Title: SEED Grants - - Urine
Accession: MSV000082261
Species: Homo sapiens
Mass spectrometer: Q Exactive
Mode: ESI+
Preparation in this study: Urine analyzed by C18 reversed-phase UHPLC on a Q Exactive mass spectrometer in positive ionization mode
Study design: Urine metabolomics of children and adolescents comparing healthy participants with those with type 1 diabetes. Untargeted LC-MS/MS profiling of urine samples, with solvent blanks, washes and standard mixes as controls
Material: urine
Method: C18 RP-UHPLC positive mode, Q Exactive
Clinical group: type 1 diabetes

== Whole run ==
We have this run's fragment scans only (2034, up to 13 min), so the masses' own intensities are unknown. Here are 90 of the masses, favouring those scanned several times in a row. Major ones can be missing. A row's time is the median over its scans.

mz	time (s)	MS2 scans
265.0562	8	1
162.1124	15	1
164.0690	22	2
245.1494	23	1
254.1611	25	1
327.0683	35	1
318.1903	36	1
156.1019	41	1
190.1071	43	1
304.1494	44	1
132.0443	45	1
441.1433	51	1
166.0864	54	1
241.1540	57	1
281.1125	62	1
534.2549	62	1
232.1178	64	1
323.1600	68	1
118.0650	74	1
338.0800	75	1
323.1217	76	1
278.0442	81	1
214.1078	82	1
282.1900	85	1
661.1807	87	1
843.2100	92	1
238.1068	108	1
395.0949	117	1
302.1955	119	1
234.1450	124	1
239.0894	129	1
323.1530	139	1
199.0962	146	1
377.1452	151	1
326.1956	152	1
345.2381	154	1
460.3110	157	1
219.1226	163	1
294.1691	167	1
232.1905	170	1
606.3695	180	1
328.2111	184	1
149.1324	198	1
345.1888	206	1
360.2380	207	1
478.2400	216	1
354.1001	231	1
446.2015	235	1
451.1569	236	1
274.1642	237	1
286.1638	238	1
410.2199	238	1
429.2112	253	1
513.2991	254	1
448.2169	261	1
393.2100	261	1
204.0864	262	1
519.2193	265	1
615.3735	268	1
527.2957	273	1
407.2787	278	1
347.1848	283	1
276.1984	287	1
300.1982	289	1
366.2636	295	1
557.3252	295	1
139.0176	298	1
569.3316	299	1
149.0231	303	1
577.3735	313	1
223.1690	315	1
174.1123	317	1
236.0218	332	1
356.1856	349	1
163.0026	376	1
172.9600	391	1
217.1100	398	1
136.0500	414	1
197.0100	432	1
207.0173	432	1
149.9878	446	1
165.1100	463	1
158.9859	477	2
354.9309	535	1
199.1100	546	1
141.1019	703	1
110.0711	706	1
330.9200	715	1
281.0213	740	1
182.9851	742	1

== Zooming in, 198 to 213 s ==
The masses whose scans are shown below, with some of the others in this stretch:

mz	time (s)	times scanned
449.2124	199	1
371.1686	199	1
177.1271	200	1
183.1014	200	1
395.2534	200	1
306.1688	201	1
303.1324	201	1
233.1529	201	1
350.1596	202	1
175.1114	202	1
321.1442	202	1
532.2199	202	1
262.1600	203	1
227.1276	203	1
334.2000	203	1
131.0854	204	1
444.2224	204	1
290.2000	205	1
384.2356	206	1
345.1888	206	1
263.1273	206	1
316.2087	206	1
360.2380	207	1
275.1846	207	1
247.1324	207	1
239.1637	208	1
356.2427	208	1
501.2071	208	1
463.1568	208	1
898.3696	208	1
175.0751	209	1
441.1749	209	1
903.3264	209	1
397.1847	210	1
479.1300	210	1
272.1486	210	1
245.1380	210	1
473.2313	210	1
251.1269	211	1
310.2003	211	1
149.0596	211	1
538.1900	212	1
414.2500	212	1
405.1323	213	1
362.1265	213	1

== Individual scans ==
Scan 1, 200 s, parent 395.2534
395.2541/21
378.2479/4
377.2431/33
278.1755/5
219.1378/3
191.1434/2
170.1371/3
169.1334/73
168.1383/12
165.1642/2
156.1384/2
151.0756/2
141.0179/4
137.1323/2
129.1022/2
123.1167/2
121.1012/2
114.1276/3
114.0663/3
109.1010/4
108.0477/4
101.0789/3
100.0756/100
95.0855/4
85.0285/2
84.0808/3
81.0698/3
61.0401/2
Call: Ion formula probably C21H35N2O5+. Estimated probability 0.73.
Fragment ions: 395.2541 = C21H35N2O5+ (precursor); 377.2431 = C21H33N2O4+ (loss of H2O); 278.1755 = C16H24NO3+ (loss of C5H11NO2); 169.1334 = C9H17N2O+; 168.1383 = C10H18NO+; 109.1010 = C8H13+; 100.0756 = C5H10NO+; 95.0855 = C7H11+

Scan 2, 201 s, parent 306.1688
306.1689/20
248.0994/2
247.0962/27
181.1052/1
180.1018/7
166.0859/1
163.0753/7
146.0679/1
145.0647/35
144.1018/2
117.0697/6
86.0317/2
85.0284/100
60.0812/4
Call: Ion formula C17H24NO4+; adduct and structure open. Estimated probability 1.00.
Fragment ions: 306.1689 = C17H24NO4+ (precursor); 247.0962 = C14H15O4+ (loss of C3H9N); 180.1018 = C10H14NO2+ (loss of C7H10O2); 163.0753 = C10H11O2+ (loss of C7H13NO2); 145.0647 = C10H9O+ (loss of C7H15NO3); 117.0697 = C9H9+ (loss of C8H15NO4); 85.0284 = C4H5O2+

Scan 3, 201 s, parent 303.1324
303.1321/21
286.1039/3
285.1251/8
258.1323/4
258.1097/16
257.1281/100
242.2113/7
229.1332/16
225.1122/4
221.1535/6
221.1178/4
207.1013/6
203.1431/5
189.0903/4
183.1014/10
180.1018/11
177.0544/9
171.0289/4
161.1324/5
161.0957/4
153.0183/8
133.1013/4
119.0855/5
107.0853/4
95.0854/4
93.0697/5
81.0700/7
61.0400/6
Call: Ion formula probably C16H19N2O4+. This ion alone may not settle the call. Estimated probability 0.67.
Fragment ions: 303.1321 = C16H19N2O4+ (precursor); 257.1281 = C15H17N2O2+ (loss of CH2O2); 229.1332 = C14H17N2O+ (loss of C2H2O3); 207.1013 = C12H15O3+ (loss of C4H4N2O); 203.1431 = C14H19O+ (loss of C2N2O3); 183.1014 = C10H15O3+ (loss of C6H4N2O); 180.1018 = C10H14NO2+ (loss of C6H5NO2); 177.0544 = C10H9O3+ (loss of C6H10N2O); 161.1324 = C12H17+ (loss of C4H2N2O4); 153.0183 = C7H5O4+ (loss of C9H14N2); 119.0855 = C9H11+ (loss of C7H8N2O4); 93.0697 = C7H9+; 81.0700 = C6H9+

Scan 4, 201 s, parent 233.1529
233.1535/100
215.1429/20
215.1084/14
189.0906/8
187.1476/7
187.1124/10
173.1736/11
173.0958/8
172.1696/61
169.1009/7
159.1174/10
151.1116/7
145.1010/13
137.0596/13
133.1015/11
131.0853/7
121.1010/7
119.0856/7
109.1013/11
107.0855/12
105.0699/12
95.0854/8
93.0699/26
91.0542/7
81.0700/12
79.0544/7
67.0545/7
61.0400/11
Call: Ion formula C15H21O2+; adduct and structure open. Estimated probability 1.00.
Fragment ions: 233.1535 = C15H21O2+ (precursor); 215.1429 = C15H19O+ (loss of H2O); 189.0906 = C12H13O2+ (loss of C3H8); 187.1476 = C14H19+ (loss of CH2O2); 187.1124 = C13H15O+ (loss of C2H6O); 173.0958 = C12H13O+ (loss of C3H8O); 169.1009 = C13H13+; 159.1174 = C12H15+ (loss of C3H6O2); 151.1116 = C10H15O+ (loss of C5H6O); 145.1010 = C11H13+ (loss of C4H8O2); 137.0596 = C8H9O2+ (loss of C7H12); 133.1015 = C10H13+ (loss of C5H8O2); 131.0853 = C10H11+ (loss of C5H10O2); 121.1010 = C9H13+ (loss of C6H8O2); 119.0856 = C9H11+ (loss of C6H10O2); 109.1013 = C8H13+ (loss of C7H8O2); 107.0855 = C8H11+ (loss of C7H10O2); 105.0699 = C8H9+ (loss of C7H12O2); 95.0854 = C7H11+ (loss of C8H10O2); 93.0699 = C7H9+ (loss of C8H12O2); 91.0542 = C7H7+ (loss of C8H14O2); 81.0700 = C6H9+ (loss of C9H12O2); 79.0544 = C6H7+ (loss of C9H14O2); 67.0545 = C5H7+ (loss of C10H14O2)
Possible structures for C15H20O2 [M+H]+ (probability): 0.44 C=C1C(=O)OC2CC3(C)CCCC(=C)C3CC12; 0.56 something else

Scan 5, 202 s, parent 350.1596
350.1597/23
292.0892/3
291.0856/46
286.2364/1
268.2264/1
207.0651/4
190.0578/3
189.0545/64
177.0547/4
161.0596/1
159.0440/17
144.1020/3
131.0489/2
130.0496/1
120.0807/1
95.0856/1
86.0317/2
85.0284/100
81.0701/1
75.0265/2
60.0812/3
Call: Ion formula C18H24NO6+; adduct and structure open. Estimated probability 0.92.
Fragment ions: 350.1597 = C18H24NO6+ (precursor); 291.0856 = C15H15O6+ (loss of C3H9N); 207.0651 = C11H11O4+ (loss of C7H13NO2); 189.0545 = C11H9O3+ (loss of C7H15NO3); 177.0547 = C10H9O3+ (loss of C8H15NO3); 159.0440 = C10H7O2+ (loss of C8H17NO4); 85.0284 = C4H5O2+

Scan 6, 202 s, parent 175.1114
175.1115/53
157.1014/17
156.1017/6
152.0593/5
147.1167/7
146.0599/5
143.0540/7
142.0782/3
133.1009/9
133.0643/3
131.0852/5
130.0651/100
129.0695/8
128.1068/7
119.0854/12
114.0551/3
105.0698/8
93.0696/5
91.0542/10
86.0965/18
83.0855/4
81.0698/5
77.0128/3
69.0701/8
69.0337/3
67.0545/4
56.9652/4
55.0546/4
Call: Losses from the precursor: H2O to 157.1014. Small ions: 157.1014 C12H13+, 147.1167 C11H15+, 133.1009 C10H13+, 131.0852 C10H11+, 130.0651 C9H8N+, 129.0695 C10H9+, 119.0854 C9H11+, 105.0698 C8H9+, 93.0696 C7H9+, 91.0542 C7H7+, 69.0701 C5H9+. Commonly read as 130.0651 (indole methylene), though other structures fit.

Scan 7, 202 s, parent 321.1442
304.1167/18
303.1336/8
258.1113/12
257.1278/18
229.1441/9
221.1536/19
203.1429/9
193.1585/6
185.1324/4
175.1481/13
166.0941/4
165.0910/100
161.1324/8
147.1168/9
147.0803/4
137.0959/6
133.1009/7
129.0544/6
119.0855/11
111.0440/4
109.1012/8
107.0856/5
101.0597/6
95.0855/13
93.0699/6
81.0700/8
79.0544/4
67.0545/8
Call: Ion formula C16H21N2O5+; adduct and structure open. Estimated probability 0.97.
Fragment ions: 304.1167 = C16H18NO5+ (loss of NH3); 303.1336 = C16H19N2O4+ (loss of H2O); 258.1113 = C15H16NO3+ (loss of CH5NO2); 257.1278 = C15H17N2O2+ (loss of CH2O2 + H2O); 221.1536 = C14H21O2+ (loss of C2N2O3); 203.1429 = C14H19O+ (loss of C2H2N2O4); 193.1585 = C13H21O+ (loss of C3N2O4); 185.1324 = C14H17+ (loss of C2H4N2O5); 175.1481 = C13H19+ (loss of C3H2N2O5); 165.0910 = C10H13O2+ (loss of C6H8N2O3); 161.1324 = C12H17+ (loss of C4H4N2O5); 147.1168 = C11H15+ (loss of C5H6N2O5); 137.0959 = C9H13O+ (loss of C7H8N2O4); 133.1009 = C10H13+ (loss of C6H8N2O5); 129.0544 = C6H9O3+ (loss of C10H12N2O2); 119.0855 = C9H11+; 111.0440 = C6H7O2+; 109.1012 = C8H13+; 107.0856 = C8H11+; 101.0597 = C5H9O2+; 95.0855 = C7H11+; 93.0699 = C7H9+; 81.0700 = C6H9+; 79.0544 = C6H7+; 67.0545 = C5H7+

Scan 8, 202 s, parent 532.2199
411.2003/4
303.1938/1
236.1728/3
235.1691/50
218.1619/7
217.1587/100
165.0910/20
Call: Ion formula probably C24H38NO10S+. Estimated probability 0.67.
Fragment ions: 411.2003 = C21H31O8+ (loss of C3H7NO2S); 235.1691 = C15H23O2+; 217.1587 = C15H21O+; 165.0910 = C10H13O2+

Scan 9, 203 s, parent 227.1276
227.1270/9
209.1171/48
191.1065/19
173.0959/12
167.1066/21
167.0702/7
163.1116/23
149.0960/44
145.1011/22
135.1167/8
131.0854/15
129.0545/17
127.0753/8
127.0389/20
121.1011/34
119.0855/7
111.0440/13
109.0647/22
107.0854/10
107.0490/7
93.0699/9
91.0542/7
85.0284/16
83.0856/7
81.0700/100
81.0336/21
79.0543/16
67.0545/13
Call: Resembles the [M+H-H2O]+ spectrum of a known compound (CC(=O)CCCCC(=O)CCCCC(=O)O, m/z 211.1329); the precursor differs by +O. Ion formula C12H19O4+. The scaffold is a hypothesis.
Fragment ions: 227.1270 = C12H19O4+ (precursor); 209.1171 = C12H17O3+ (loss of H2O); 191.1065 = C12H15O2+ (loss of 2 H2O); 173.0959 = C12H13O+ (loss of 3 H2O); 167.1066 = C10H15O2+ (loss of C2H4O2); 163.1116 = C11H15O+ (loss of CH2O2 + H2O); 149.0960 = C10H13O+ (loss of C2H6O3); 131.0854 = C10H11+; 129.0545 = C6H9O3+ (loss of C6H10O); 127.0753 = C7H11O2+ (loss of C5H8O2); 127.0389 = C6H7O3+ (loss of C6H12O); 121.1011 = C9H13+ (loss of C3H6O4); 119.0855 = C9H11+ (loss of C3H8O4); 111.0440 = C6H7O2+ (loss of C6H12O2); 109.0647 = C7H9O+ (loss of C5H10O3); 107.0854 = C8H11+ (loss of C4H8O4); 107.0490 = C7H7O+ (loss of C5H12O3); 93.0699 = C7H9+ (loss of C5H10O4); 91.0542 = C7H7+ (loss of C5H12O4); 81.0700 = C6H9+ (loss of C6H10O4); 81.0336 = C5H5O+ (loss of C7H14O3); 79.0543 = C6H7+ (loss of C6H12O4); 67.0545 = C5H7+ (loss of C7H12O4)

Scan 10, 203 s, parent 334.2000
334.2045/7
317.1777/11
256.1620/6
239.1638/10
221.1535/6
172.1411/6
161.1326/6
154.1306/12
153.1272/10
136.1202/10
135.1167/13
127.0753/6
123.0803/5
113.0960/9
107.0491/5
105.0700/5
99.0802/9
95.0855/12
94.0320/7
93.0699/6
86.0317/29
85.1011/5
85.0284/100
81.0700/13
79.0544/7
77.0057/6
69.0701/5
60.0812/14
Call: Ion formula probably C19H28NO4+. Estimated probability 0.65.
Fragment ions: 334.2045 = C19H28NO4+ (precursor); 239.1638 = C14H23O3+ (loss of C5H5NO); 221.1535 = C14H21O2+ (loss of C5H7NO2); 161.1326 = C12H17+ (loss of C7H11NO4); 153.1272 = C10H17O+ (loss of C9H11NO3); 135.1167 = C10H15+ (loss of C9H13NO4); 127.0753 = C7H11O2+; 123.0803 = C8H11O+; 113.0960 = C7H13O+; 107.0491 = C7H7O+; 105.0700 = C8H9+; 99.0802 = C6H11O+; 95.0855 = C7H11+; 93.0699 = C7H9+; 85.1011 = C6H13+; 85.0284 = C4H5O2+; 81.0700 = C6H9+; 79.0544 = C6H7+; 69.0701 = C5H9+; 60.0812 = C3H10N+

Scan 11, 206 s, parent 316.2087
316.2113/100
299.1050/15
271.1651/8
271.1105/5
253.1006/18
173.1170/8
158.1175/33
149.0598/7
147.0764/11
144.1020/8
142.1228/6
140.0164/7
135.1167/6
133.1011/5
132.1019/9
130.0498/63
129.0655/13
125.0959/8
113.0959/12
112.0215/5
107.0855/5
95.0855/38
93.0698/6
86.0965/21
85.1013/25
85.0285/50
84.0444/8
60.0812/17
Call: Small ions: 135.1167 C10H15+, 133.1011 C10H13+, 132.1019 C6H14NO2+, 113.0959 C7H13O+, 107.0855 C8H11+, 95.0855 C7H11+, 93.0698 C7H9+, 86.0965 C5H12N+, 85.1013 C6H13+, 85.0285 C4H5O2+, 84.0444 C4H6NO+, 60.0812 C3H10N+. Commonly read as 86.0965 (leucine or isoleucine immonium), 85.0285 (the acylcarnitine marker), though other structures fit.

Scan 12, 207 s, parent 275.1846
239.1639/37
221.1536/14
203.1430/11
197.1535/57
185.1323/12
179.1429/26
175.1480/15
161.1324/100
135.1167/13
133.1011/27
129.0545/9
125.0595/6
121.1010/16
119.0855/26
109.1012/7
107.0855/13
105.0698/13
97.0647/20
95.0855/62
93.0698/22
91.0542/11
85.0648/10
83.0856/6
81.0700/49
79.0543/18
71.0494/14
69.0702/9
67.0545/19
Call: Likely formula C14H26O5 ([M+H]+, ion C14H27O5+). Estimated probability 0.99.
Fragment ions: 239.1639 = C14H23O3+ (loss of 2 H2O); 221.1536 = C14H21O2+ (loss of 3 H2O); 203.1430 = C14H19O+; 197.1535 = C12H21O2+ (loss of C2H6O3); 185.1323 = C14H17+; 179.1429 = C12H19O+; 175.1480 = C13H19+; 161.1324 = C12H17+; 135.1167 = C10H15+; 133.1011 = C10H13+; 129.0545 = C6H9O3+ (loss of C8H18O2); 125.0595 = C7H9O2+; 121.1010 = C9H13+; 119.0855 = C9H11+; 109.1012 = C8H13+ (loss of C6H14O5); 107.0855 = C8H11+; 105.0698 = C8H9+; 97.0647 = C6H9O+ (loss of C8H18O4); 95.0855 = C7H11+ (loss of C7H16O5); 93.0698 = C7H9+; 91.0542 = C7H7+; 85.0648 = C5H9O+ (loss of C9H18O4); 83.0856 = C6H11+ (loss of C8H16O5); 81.0700 = C6H9+ (loss of C8H18O5); 79.0543 = C6H7+; 71.0494 = C4H7O+; 69.0702 = C5H9+; 67.0545 = C5H7+

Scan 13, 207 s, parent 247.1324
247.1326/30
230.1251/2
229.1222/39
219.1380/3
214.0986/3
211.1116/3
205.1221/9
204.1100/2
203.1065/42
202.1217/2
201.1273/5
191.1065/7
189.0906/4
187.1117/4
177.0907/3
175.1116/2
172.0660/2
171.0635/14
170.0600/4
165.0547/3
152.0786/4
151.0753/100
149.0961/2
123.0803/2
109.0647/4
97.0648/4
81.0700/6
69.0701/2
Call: Ion formula C15H19O3+; adduct and structure open. Estimated probability 1.00. Likely class: Benzopyrans.
Fragment ions: 247.1326 = C15H19O3+ (precursor); 229.1222 = C15H17O2+ (loss of H2O); 205.1221 = C13H17O2+ (loss of C2H2O); 203.1065 = C13H15O2+ (loss of C2H4O); 201.1273 = C14H17O+ (loss of CH2O2); 191.1065 = C12H15O2+ (loss of C3H4O); 189.0906 = C12H13O2+ (loss of C3H6O); 187.1117 = C13H15O+ (loss of C2H4O2); 151.0753 = C9H11O2+ (loss of C6H8O); 109.0647 = C7H9O+ (loss of C8H10O2); 81.0700 = C6H9+ (loss of C9H10O3)

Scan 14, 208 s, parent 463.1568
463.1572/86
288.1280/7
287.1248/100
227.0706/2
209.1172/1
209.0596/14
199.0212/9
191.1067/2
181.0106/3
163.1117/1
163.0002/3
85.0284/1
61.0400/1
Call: Likely formula C21H28O10 ([M+Na]+, ion C21H28NaO10+). Estimated probability 0.95.
Fragment ions: 463.1572 = C21H28NaO10+ (precursor); 287.1248 = C15H20NaO4+ (loss of C6H8O6); 209.0596 = C14H9O2+; 199.0212 = C6H8NaO6+
Possible structures for C21H28O10 [M+Na]+ (probability): 0.44 gamma-CEHC glucuronide, Cc1c(OC2OC(C(=O)O)C(O)C(O)C2O)cc2c(c1C)OC(C)(CCC(=O)O)CC2; 0.56 something else

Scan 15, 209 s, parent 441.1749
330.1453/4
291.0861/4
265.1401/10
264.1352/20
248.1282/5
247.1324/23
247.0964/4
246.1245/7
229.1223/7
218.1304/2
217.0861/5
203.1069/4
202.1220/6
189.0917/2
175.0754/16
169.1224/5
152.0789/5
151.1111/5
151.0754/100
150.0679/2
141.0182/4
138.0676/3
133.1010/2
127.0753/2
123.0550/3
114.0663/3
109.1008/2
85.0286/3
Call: Appears at about the same time as scan 14, and together they fit one molecule, C21H28O10, as [M+Na]+ there and [M+H]+ here. That would make the ion C21H29O10+.
Fragment ions: 264.1352 = C15H20O4+•; 247.1324 = C15H19O3+ (loss of C6H10O7); 247.0964 = C14H15O4+ (loss of C7H14O6); 229.1223 = C15H17O2+; 217.0861 = C13H13O3+; 203.1069 = C13H15O2+; 175.0754 = C11H11O2+; 169.1224 = C10H17O2+; 151.1111 = C10H15O+; 151.0754 = C9H11O2+
Possible structures for C21H28O10 [M+H]+ (probability): 0.22 gamma-CEHC glucuronide, Cc1c(OC2OC(C(=O)O)C(O)C(O)C2O)cc2c(c1C)OC(C)(CCC(=O)O)CC2; 0.78 something else

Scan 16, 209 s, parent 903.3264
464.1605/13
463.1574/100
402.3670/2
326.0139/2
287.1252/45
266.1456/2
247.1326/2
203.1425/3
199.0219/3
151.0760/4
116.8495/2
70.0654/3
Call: Appears at about the same time as scan 14, and together they fit one molecule, C21H28O10, as [M+Na]+ there and [2M+Na]+ here. That would make the ion C42H56NaO20+.
Fragment ions: 463.1574 = C21H28NaO10+; 287.1252 = C15H20NaO4+; 151.0760 = C9H11O2+

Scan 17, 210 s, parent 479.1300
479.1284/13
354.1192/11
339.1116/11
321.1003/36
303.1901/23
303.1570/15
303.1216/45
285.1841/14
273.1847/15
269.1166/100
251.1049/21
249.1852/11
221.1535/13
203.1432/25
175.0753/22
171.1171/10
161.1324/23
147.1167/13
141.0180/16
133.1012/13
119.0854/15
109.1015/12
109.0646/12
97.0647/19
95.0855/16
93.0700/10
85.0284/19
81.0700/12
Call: Appears at about the same time as scan 14, and together they fit one molecule, C21H28O10, as [M+Na]+ there and [M+K]+ here. Going by this scan only: Ion formula probably C24H24NaO9+. This ion alone may not settle the call. Estimated probability 0.63.
Fragment ions: 479.1284 = C24H24NaO9+ (precursor); 303.1216 = C17H19O5+ (loss of C7H5NaO4); 269.1166 = C17H17O3+; 251.1049 = C15H16NaO2+; 203.1432 = C14H19O+; 175.0753 = C11H11O2+; 171.1171 = C13H15+; 161.1324 = C12H17+; 147.1167 = C11H15+; 141.0180 = C6H5O4+; 133.1012 = C10H13+; 119.0854 = C9H11+; 109.1015 = C8H13+; 109.0646 = C7H9O+; 97.0647 = C6H9O+; 95.0855 = C7H11+; 93.0700 = C7H9+; 85.0284 = C4H5O2+; 81.0700 = C6H9+

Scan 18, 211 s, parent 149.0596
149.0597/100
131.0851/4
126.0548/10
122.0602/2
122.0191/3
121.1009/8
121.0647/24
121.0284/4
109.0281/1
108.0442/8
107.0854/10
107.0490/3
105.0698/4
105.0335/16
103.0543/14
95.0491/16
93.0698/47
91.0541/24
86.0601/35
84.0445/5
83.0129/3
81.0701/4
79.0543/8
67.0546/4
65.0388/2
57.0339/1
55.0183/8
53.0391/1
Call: Ion formula C9H9O2+; adduct and structure open. Estimated probability 0.99.
Fragment ions: 149.0597 = C9H9O2+ (precursor); 121.0647 = C8H9O+ (loss of CO); 121.0284 = C7H5O2+ (loss of C2H4); 107.0490 = C7H7O+ (loss of C2H2O); 105.0698 = C8H9+ (loss of CO2); 105.0335 = C7H5O+ (loss of C2H4O); 103.0543 = C8H7+ (loss of CH2O2); 95.0491 = C6H7O+ (loss of C3H2O); 93.0698 = C7H9+ (loss of C2O2); 91.0541 = C7H7+ (loss of C2H2O2); 83.0129 = C4H3O2+ (loss of C5H6); 79.0543 = C6H7+ (loss of C3H2O2); 67.0546 = C5H7+ (loss of C4H2O2); 55.0183 = C3H3O+ (loss of C6H6O)

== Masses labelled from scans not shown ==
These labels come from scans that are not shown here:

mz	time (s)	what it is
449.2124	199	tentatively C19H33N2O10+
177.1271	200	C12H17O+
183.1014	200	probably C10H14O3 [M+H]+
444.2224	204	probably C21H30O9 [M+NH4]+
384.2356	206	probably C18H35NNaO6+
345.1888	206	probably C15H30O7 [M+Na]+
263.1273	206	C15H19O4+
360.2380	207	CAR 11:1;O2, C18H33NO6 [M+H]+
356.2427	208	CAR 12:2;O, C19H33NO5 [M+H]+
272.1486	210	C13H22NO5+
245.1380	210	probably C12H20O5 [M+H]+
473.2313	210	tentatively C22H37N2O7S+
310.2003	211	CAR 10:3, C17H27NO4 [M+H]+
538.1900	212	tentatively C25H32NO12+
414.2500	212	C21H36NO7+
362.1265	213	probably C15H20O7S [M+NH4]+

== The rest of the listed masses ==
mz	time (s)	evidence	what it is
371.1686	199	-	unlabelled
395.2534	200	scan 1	tentatively C21H35N2O5+
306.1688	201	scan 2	C17H24NO4+
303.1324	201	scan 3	tentatively C16H19N2O4+
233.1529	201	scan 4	C15H21O2+
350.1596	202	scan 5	C18H24NO6+
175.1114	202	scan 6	unlabelled
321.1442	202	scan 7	C16H21N2O5+
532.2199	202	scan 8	tentatively C24H38NO10S+
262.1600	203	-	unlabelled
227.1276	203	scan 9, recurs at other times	C12H19O4+ (perhaps background, or a peak's tail)
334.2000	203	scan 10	tentatively C19H28NO4+
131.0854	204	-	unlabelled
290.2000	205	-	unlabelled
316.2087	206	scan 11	unlabelled
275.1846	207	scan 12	probably C14H26O5 [M+H]+
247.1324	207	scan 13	C15H19O3+
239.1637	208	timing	probably [M+H-2H2O]+ of the molecule that gives 275.1846 (C14H26O5)
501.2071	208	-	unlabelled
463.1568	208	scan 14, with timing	probably [M+Na]+ of the molecule that gives 441.1749 (C21H28O10)
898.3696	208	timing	probably [2M+NH4]+ of the molecule that gives 441.1749 (C21H28O10)
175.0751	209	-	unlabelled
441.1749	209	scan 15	probably C21H28O10 [M+H]+
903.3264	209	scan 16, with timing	probably [2M+Na]+ of the molecule that gives 441.1749 (C21H28O10)
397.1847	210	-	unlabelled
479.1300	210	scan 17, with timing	tentatively C24H24NaO9+, though it may just be [M+K]+ of the molecule that gives 441.1749 (C21H28O10)
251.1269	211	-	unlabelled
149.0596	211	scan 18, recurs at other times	C9H9O2+ (perhaps background, or a peak's tail)
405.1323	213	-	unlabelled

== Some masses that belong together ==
- At 207 s, 2 masses probably come from one molecule, C14H26O5: 275.1846 [M+H]+ and 239.1637 [M+H-2H2O]+.
- At 209 s, 4 masses probably come from one molecule, C21H28O10: 441.1749 [M+H]+, 463.1568 [M+Na]+, 903.3264 [2M+Na]+ and 898.3696 [2M+NH4]+.